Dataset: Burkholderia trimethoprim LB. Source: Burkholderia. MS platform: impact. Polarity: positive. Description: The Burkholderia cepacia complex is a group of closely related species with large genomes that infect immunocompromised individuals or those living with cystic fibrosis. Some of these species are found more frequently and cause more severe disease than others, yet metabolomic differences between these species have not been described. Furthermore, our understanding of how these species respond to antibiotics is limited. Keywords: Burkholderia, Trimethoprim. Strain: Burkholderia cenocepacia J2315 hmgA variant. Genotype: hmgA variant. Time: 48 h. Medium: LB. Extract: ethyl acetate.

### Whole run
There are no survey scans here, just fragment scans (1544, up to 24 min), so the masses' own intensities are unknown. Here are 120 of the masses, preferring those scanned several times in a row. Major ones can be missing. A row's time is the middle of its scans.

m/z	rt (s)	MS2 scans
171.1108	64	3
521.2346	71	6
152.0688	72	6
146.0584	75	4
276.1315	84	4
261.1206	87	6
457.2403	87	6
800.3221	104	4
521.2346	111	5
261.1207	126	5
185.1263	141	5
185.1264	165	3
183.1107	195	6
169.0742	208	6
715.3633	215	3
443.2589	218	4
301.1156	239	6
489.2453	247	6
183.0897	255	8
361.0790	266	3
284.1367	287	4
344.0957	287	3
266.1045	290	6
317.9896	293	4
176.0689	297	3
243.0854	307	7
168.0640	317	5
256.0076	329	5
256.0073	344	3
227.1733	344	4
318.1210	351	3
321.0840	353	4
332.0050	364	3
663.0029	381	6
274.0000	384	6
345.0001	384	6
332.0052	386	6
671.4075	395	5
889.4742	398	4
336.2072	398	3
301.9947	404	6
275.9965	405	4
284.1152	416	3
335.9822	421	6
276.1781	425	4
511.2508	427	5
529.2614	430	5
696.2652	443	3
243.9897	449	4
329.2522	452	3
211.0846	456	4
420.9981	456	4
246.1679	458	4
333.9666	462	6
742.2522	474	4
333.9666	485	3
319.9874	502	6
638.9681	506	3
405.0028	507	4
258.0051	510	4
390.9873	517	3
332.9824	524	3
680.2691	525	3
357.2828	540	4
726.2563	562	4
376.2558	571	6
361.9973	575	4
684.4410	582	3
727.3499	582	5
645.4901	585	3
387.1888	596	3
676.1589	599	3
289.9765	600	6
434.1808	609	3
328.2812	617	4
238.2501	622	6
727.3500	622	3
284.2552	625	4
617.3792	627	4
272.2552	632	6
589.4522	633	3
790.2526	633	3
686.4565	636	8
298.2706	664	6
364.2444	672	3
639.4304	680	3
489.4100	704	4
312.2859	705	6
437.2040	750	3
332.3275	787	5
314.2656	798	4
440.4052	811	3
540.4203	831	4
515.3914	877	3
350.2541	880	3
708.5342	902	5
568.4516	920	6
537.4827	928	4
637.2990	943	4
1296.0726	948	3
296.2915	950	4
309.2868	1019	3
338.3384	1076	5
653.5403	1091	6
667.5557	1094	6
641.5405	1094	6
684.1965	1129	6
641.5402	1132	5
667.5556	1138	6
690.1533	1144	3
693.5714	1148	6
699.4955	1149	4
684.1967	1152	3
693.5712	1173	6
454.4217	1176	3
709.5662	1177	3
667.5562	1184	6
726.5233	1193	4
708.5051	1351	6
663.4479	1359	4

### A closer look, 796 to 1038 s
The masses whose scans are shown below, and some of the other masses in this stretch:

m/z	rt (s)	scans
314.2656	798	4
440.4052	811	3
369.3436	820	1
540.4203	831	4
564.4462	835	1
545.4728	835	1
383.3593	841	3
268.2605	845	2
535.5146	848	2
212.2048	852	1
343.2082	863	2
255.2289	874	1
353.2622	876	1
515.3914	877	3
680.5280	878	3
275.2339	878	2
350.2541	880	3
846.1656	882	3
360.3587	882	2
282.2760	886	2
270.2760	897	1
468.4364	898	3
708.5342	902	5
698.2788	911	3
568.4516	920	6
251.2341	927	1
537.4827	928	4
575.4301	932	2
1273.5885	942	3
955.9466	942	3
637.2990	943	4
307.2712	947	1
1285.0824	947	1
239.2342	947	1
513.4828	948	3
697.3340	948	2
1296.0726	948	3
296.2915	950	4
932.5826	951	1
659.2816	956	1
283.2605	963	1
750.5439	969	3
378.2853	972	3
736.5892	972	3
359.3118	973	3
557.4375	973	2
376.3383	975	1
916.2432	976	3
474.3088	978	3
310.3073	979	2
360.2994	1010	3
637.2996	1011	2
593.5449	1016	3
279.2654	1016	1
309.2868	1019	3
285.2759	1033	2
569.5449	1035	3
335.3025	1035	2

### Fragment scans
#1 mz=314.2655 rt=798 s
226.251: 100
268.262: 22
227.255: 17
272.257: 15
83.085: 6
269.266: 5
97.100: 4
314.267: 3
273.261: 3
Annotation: Tentatively 2-acetamidohexadecanoic acid, CCCCCCCCCCCCCCC(NC(C)=O)C(=O)O or a related isomer (C18H35NO3, [M+H]+). Likely class: Carboxylic acids and derivatives.
Annotated peaks:
m/z 83.085 C6H11+
m/z 97.100 C7H13+
m/z 226.251 C15H32N+
m/z 272.257 C16H34NO2+
m/z 314.267 C18H36NO3+ (precursor)

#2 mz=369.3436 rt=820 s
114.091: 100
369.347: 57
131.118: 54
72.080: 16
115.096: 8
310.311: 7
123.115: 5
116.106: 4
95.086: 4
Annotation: Tentatively CCCCCCCCCCCCCCCC(=O)NCCCCNC(C)=O or a related isomer (C22H44N2O2, [M+H]+). This structure is predicted, not taken from a compound database.
Annotated peaks:
m/z 72.080 C4H10N+
m/z 114.091 C6H12NO+
m/z 116.106 C6H14NO+
m/z 131.118 C6H15N2O+
m/z 369.347 C22H45N2O2+ (precursor)

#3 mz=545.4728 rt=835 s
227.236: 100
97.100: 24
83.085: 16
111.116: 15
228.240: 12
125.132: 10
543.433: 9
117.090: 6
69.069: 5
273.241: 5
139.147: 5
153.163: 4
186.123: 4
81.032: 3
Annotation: Best ion formula, uncertain: C32H65O6+. This ion alone may not settle the call.
Annotated peaks:
m/z 69.069 C5H9+
m/z 83.085 C6H11+
m/z 97.100 C7H13+
m/z 111.116 C8H15+
m/z 117.090 C6H13O2+
m/z 125.132 C9H17+
m/z 139.147 C10H19+
m/z 227.236 C15H31O+
m/z 273.241 C16H33O3+

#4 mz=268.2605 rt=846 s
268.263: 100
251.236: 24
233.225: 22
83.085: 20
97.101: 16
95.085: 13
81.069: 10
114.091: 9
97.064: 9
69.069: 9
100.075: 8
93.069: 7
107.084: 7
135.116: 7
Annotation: A weak lead: FA 17:1 amide, C17H33NO, [M+H]+.
Annotated peaks:
m/z 69.069 C5H9+
m/z 81.069 C6H9+
m/z 83.085 C6H11+
m/z 93.069 C7H9+
m/z 95.085 C7H11+
m/z 97.064 C6H9O+
m/z 97.101 C7H13+
m/z 100.075 C5H10NO+
m/z 107.084 C8H11+
m/z 114.091 C6H12NO+
m/z 135.116 C10H15+
m/z 233.225 C17H29+
m/z 251.236 C17H31O+
m/z 268.263 C17H34NO+ (precursor)

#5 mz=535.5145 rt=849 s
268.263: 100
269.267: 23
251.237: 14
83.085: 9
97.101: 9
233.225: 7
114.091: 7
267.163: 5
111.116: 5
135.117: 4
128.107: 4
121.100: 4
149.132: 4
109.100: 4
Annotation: Comes out with scan 4, and together they fit one molecule, C17H33NO, as [M+H]+ there and [2M+H]+ here. The ion is then C34H67N2O2+.
Annotated peaks:
m/z 83.085 C6H11+
m/z 97.101 C7H13+
m/z 111.116 C8H15+
m/z 114.091 C6H12NO+
m/z 121.100 C9H13+
m/z 128.107 C7H14NO+
m/z 135.117 C10H15+
m/z 149.132 C11H17+
m/z 233.225 C17H29+
m/z 251.237 C17H31O+
m/z 268.263 C17H34NO+

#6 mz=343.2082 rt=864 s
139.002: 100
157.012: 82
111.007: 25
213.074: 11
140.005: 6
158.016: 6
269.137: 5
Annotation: Tentatively tributyl (Z)-prop-1-ene-1,2,3-tricarboxylate, CCCCOC(=O)C=C(CC(=O)OCCCC)C(=O)OCCCC or a related isomer (C18H30O6, [M+H]+).
Annotated peaks:
m/z 111.007 C5H3O3+
m/z 157.012 C6H5O5+
m/z 213.074 C10H13O5+
m/z 269.137 C14H21O5+

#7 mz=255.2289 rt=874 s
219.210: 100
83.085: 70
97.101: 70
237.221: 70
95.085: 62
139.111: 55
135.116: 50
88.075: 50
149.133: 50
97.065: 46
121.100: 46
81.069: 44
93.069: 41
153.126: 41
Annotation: Ion formula C16H31O2+; adduct and structure open.
Annotated peaks:
m/z 81.069 C6H9+
m/z 83.085 C6H11+
m/z 93.069 C7H9+
m/z 95.085 C7H11+
m/z 97.065 C6H9O+
m/z 97.101 C7H13+
m/z 121.100 C9H13+
m/z 135.116 C10H15+
m/z 139.111 C9H15O+
m/z 153.126 C10H17O+
m/z 219.210 C16H27+
m/z 237.221 C16H29O+

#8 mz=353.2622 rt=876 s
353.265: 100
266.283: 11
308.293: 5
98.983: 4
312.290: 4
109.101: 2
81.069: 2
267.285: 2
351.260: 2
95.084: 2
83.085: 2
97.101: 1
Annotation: Best ion formula, uncertain: C19H38NaO4+. This ion alone may not settle the call.

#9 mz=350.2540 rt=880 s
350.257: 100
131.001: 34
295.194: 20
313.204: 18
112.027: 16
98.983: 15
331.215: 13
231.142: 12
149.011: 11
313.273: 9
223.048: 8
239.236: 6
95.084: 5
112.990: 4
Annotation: No formula scored well. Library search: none.

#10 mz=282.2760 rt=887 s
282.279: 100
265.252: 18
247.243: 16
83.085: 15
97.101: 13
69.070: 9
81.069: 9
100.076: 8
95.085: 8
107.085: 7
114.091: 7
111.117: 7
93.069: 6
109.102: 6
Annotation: Ion C18H36NO+, likely [M+H]+ of C18H35NO; structure open.
Annotated peaks:
m/z 69.070 C5H9+
m/z 81.069 C6H9+
m/z 83.085 C6H11+
m/z 93.069 C7H9+
m/z 95.085 C7H11+
m/z 97.101 C7H13+
m/z 100.076 C5H10NO+
m/z 107.085 C8H11+
m/z 109.102 C8H13+
m/z 111.117 C8H15+
m/z 114.091 C6H12NO+
m/z 265.252 C18H33O+
m/z 282.279 C18H36NO+ (precursor)

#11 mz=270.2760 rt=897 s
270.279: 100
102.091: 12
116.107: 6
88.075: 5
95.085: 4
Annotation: Ion C17H36NO+, likely [M+H]+ of C17H35NO; structure open.
Annotated peaks:
m/z 88.075 C4H10NO+
m/z 95.085 C7H11+
m/z 102.091 C5H12NO+
m/z 116.107 C6H14NO+
m/z 270.279 C17H36NO+ (precursor)

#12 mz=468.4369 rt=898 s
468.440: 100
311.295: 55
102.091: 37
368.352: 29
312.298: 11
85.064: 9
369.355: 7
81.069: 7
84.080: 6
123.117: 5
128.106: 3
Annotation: Tentatively CCCCCCCCCCCCCCCCCC(=O)OCCN1C(C)(C)CC(O)CC1(C)C or a related isomer (C29H57NO3, [M+H]+).
Annotated peaks:
m/z 81.069 C6H9+
m/z 84.080 C5H10N+
m/z 85.064 C5H9O+
m/z 102.091 C5H12NO+
m/z 123.117 C9H15+
m/z 128.106 C7H14NO+
m/z 311.295 C20H39O2+
m/z 368.352 C23H46NO2+
m/z 468.440 C29H58NO3+ (precursor)

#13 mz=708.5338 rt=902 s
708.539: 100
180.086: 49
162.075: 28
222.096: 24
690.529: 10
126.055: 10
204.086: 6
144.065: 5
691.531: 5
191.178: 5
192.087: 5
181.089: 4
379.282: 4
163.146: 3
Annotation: [M+H]+ of C41H73NO8; best candidate, uncertain: Bacteriohopanetetrol carbapseudopentose ether, CC(CCC(O)C(O)C(O)COC1C(N)C(O)C(O)C1(O)CO)C1CCC2(C)C1CCC1(C)C2CCC2C3(C)CCCC(C)(C)C3CCC21C. Likely class: Prenol lipids.
Chance of each structure for C41H73NO8 [M+H]+:
Bacteriohopanetetrol carbapseudopentose ether, CC(CCC(O)C(O)C(O)COC1C(N)C(O)C(O)C1(O)CO)C1CCC2(C)C1CCC1(C)C2CCC2C3(C)CCCC(C)(C)C3CCC21C (0.59)
Bacteriohopanetetrol glucosamine, CC(CCC(O)C(O)C(O)COC1OC(CO)C(O)C(O)C1N)C1CCC2(C)C1CCC1(C)C2CCC2C3(C)CCCC(C)(C)C3CCC21C (0.05)
other (0.36)
Annotated peaks:
m/z 126.055 C6H8NO2+
m/z 144.065 C6H10NO3+
m/z 162.075 C6H12NO4+
m/z 180.086 C6H14NO5+
m/z 192.087 C7H14NO5+
m/z 204.086 C8H14NO5+
m/z 222.096 C8H16NO6+
m/z 690.529 C41H72NO7+
m/z 708.539 C41H74NO8+ (precursor)

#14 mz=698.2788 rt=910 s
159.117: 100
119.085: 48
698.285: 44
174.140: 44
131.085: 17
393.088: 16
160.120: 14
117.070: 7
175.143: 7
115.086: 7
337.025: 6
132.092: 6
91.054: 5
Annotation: Low-mass fragments fit 159.117 C12H15+, 131.085 C10H11+, 119.085 C9H11+, 117.070 C9H9+, 115.086 C5H11N2O+, 91.054 C7H7+. No formula scored well. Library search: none.

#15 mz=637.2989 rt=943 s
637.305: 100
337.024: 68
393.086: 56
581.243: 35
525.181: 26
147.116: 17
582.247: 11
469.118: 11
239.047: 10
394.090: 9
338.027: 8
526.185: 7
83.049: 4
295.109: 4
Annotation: Best ion formula, uncertain: C33H51O8P2+.
Chance of each structure for C33H50O8P2 [M+H]+:
CC(C)(C)c1ccc(OP2(=O)OCC3(CO2)COP(=O)(Oc2ccc(C(C)(C)C)cc2C(C)(C)C)OC3)c(C(C)(C)C)c1 (0.47)
other (0.53)
Annotated peaks:
m/z 83.049 C5H7O+
m/z 147.116 C11H15+
m/z 239.047 C11H12O4P+
m/z 295.109 C15H20O4P+
m/z 337.024 C11H15O8P2+
m/z 393.086 C15H23O8P2+
m/z 581.243 C29H43O8P2+
m/z 637.305 C33H51O8P2+ (precursor)

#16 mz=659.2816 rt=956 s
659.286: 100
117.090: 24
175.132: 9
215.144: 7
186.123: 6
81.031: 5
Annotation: Ion C33H50NaO8P2+, likely [M+Na]+ of C33H50O8P2; structure open. This ion alone may not settle the call.
Annotated peaks:
m/z 81.031 C3H6NaO+
m/z 117.090 C6H13O2+
m/z 175.132 C9H19O3+
m/z 659.286 C33H50NaO8P2+ (precursor)

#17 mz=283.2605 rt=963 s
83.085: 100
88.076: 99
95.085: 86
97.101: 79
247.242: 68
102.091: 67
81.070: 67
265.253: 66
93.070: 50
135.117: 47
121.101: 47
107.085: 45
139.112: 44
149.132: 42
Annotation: Ion C18H35O2+, likely [M+H]+ of C18H34O2; structure open. Likely class: Fatty Acyls.
Annotated peaks:
m/z 81.070 C6H9+
m/z 83.085 C6H11+
m/z 93.070 C7H9+
m/z 95.085 C7H11+
m/z 97.101 C7H13+
m/z 107.085 C8H11+
m/z 121.101 C9H13+
m/z 135.117 C10H15+
m/z 139.112 C9H15O+
m/z 149.132 C11H17+
m/z 247.242 C18H31+

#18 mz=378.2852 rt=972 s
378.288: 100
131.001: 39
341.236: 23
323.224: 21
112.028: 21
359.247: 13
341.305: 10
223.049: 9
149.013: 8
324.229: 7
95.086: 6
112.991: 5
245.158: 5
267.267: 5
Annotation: Low-mass fragments fit 95.086 C7H11+. No formula scored well. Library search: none.

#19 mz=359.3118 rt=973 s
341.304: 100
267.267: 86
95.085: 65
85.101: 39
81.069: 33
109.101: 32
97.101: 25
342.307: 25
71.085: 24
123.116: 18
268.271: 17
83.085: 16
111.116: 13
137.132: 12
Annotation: Likely the lipid MG 18:0 (C21H42O4, [M+H]+).
Annotated peaks:
m/z 71.085 C5H11+
m/z 81.069 C6H9+
m/z 83.085 C6H11+
m/z 85.101 C6H13+
m/z 95.085 C7H11+
m/z 97.101 C7H13+
m/z 109.101 C8H13+
m/z 111.116 C8H15+
m/z 123.116 C9H15+
m/z 137.132 C10H17+
m/z 267.267 C18H35O+
m/z 341.304 C21H41O3+

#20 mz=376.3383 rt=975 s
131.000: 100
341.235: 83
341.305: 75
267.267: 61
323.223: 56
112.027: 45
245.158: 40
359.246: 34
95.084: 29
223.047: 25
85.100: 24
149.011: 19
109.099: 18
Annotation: Ion formula C21H46NO4+; adduct and structure open. Some main peaks are unassigned, so the spectrum may be mixed.

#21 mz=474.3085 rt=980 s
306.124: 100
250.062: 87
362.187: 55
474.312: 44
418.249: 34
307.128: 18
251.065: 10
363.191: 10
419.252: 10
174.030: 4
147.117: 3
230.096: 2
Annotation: Best ion formula, uncertain: C28H45NO3P+.
Chance of each structure for C28H44NO3P [M+H]+:
CC(C)(C)c1ccc(OP(N)(=O)Oc2ccc(C(C)(C)C)cc2C(C)(C)C)c(C(C)(C)C)c1 (in silico) (0.18)
other (0.82)
Annotated peaks:
m/z 174.030 C6H9NO3P+
m/z 250.062 C12H13NO3P+
m/z 306.124 C16H21NO3P+
m/z 362.187 C20H29NO3P+
m/z 418.249 C24H37NO3P+
m/z 474.312 C28H45NO3P+ (precursor)

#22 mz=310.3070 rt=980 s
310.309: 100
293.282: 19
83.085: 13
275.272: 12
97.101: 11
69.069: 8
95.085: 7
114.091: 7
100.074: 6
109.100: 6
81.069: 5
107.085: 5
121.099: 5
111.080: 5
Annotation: Ion formula C20H40NO+; adduct and structure open.
Annotated peaks:
m/z 69.069 C5H9+
m/z 81.069 C6H9+
m/z 83.085 C6H11+
m/z 95.085 C7H11+
m/z 97.101 C7H13+
m/z 107.085 C8H11+
m/z 109.100 C8H13+
m/z 111.080 C7H11O+
m/z 114.091 C6H12NO+
m/z 275.272 C20H35+
m/z 310.309 C20H40NO+ (precursor)

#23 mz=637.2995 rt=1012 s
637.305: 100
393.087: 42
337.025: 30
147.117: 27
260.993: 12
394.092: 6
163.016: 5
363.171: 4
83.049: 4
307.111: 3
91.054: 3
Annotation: Low-mass fragments fit 91.054 C7H7+, 83.049 C5H7O+. No formula scored well. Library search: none.

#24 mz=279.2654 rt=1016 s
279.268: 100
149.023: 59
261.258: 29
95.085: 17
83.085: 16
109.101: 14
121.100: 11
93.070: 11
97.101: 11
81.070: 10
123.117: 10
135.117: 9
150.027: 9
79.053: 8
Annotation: Ion formula C19H35O+; adduct and structure open.
Annotated peaks:
m/z 79.053 C6H7+
m/z 81.070 C6H9+
m/z 83.085 C6H11+
m/z 93.070 C7H9+
m/z 95.085 C7H11+
m/z 97.101 C7H13+
m/z 109.101 C8H13+
m/z 121.100 C9H13+
m/z 123.117 C9H15+
m/z 135.117 C10H15+
m/z 261.258 C19H33+
m/z 279.268 C19H35O+ (precursor)

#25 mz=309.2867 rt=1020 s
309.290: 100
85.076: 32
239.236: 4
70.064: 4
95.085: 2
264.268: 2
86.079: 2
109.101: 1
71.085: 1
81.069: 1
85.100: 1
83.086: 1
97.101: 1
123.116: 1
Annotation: Best ion formula, uncertain: C19H37N2O+.
Annotated peaks:
m/z 70.064 C4H8N+
m/z 85.076 C4H9N2+
m/z 95.085 C7H11+
m/z 239.236 C16H31O+
m/z 264.268 C18H34N+
m/z 309.290 C19H37N2O+ (precursor)

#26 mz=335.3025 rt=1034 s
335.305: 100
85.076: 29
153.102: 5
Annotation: Ion formula C21H39N2O+; adduct and structure open. A better scan would help confirm this.
Annotated peaks:
m/z 85.076 C4H9N2+
m/z 153.102 C8H13N2O+
m/z 335.305 C21H39N2O+ (precursor)

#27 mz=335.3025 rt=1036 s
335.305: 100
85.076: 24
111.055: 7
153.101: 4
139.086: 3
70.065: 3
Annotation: Ion C21H39N2O+, likely [M+H]+ of C21H38N2O; structure open.
Annotated peaks:
m/z 70.065 C4H8N+
m/z 85.076 C4H9N2+
m/z 111.055 C5H7N2O+
m/z 139.086 C7H11N2O+
m/z 153.101 C8H13N2O+
m/z 335.305 C21H39N2O+ (precursor)

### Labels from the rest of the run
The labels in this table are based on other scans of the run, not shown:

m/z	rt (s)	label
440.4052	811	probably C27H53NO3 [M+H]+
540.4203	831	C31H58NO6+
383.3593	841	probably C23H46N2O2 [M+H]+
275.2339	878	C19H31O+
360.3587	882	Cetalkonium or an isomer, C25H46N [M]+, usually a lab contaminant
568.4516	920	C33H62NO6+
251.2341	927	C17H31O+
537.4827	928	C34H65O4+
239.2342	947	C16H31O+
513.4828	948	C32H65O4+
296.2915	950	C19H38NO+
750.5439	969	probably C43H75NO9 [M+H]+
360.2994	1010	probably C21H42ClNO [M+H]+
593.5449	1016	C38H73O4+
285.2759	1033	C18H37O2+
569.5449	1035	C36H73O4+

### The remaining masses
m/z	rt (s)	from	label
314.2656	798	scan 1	tentatively 2-acetamidohexadecanoic acid or an isomer, C18H35NO3 [M+H]+
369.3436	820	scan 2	tentatively CCCCCCCCCCCCCCCC(=O)NCCCCNC(C)=O or an isomer, C22H44N2O2 [M+H]+
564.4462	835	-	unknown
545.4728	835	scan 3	tentatively C32H65O6+
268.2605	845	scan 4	tentatively FA 17:1 amide, C17H33NO [M+H]+, usually a lab contaminant
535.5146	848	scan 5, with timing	probably [2M+H]+ of the molecule that gives 268.2605 (tentatively FA 17:1 amide), usually a lab contaminant
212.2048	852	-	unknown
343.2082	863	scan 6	tentatively tributyl (Z)-prop-1-ene-1,2,3-tricarboxylate or an isomer, C18H30O6 [M+H]+, usually a lab contaminant
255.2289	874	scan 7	C16H31O2+
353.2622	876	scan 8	tentatively C19H38NaO4+
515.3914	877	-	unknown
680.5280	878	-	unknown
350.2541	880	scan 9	unknown
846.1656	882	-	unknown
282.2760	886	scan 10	probably C18H35NO [M+H]+
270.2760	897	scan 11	probably C17H35NO [M+H]+
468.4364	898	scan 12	tentatively CCCCCCCCCCCCCCCCCC(=O)OCCN1C(C)(C)CC(O)CC1(C)C or an isomer, C29H57NO3 [M+H]+, usually a lab contaminant
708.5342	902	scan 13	tentatively Bacteriohopanetetrol carbapseudopentose ether, C41H73NO8 [M+H]+
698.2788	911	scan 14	unknown
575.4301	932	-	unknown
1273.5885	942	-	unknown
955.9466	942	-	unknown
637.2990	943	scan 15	tentatively C33H51O8P2+
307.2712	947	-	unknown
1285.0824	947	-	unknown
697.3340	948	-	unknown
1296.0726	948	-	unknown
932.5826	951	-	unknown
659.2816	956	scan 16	probably C33H50O8P2 [M+Na]+
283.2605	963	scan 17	probably C18H34O2 [M+H]+
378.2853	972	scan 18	unknown
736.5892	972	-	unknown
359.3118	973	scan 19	likely MG 18:0, C21H42O4 [M+H]+
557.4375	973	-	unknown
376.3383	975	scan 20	probably C21H46NO4+ (the spectrum may be mixed)
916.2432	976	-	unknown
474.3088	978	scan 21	tentatively C28H45NO3P+
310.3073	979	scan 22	C20H40NO+
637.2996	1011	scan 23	unknown
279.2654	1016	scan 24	C19H35O+
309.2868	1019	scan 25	tentatively C19H37N2O+
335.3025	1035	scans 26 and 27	probably C21H38N2O [M+H]+

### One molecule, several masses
- At 845 s, 2 masses probably come from one molecule, tentatively FA 17:1 amide (C17H33NO), usually a lab contaminant: 268.2605 [M+H]+ and 535.5146 [2M+H]+.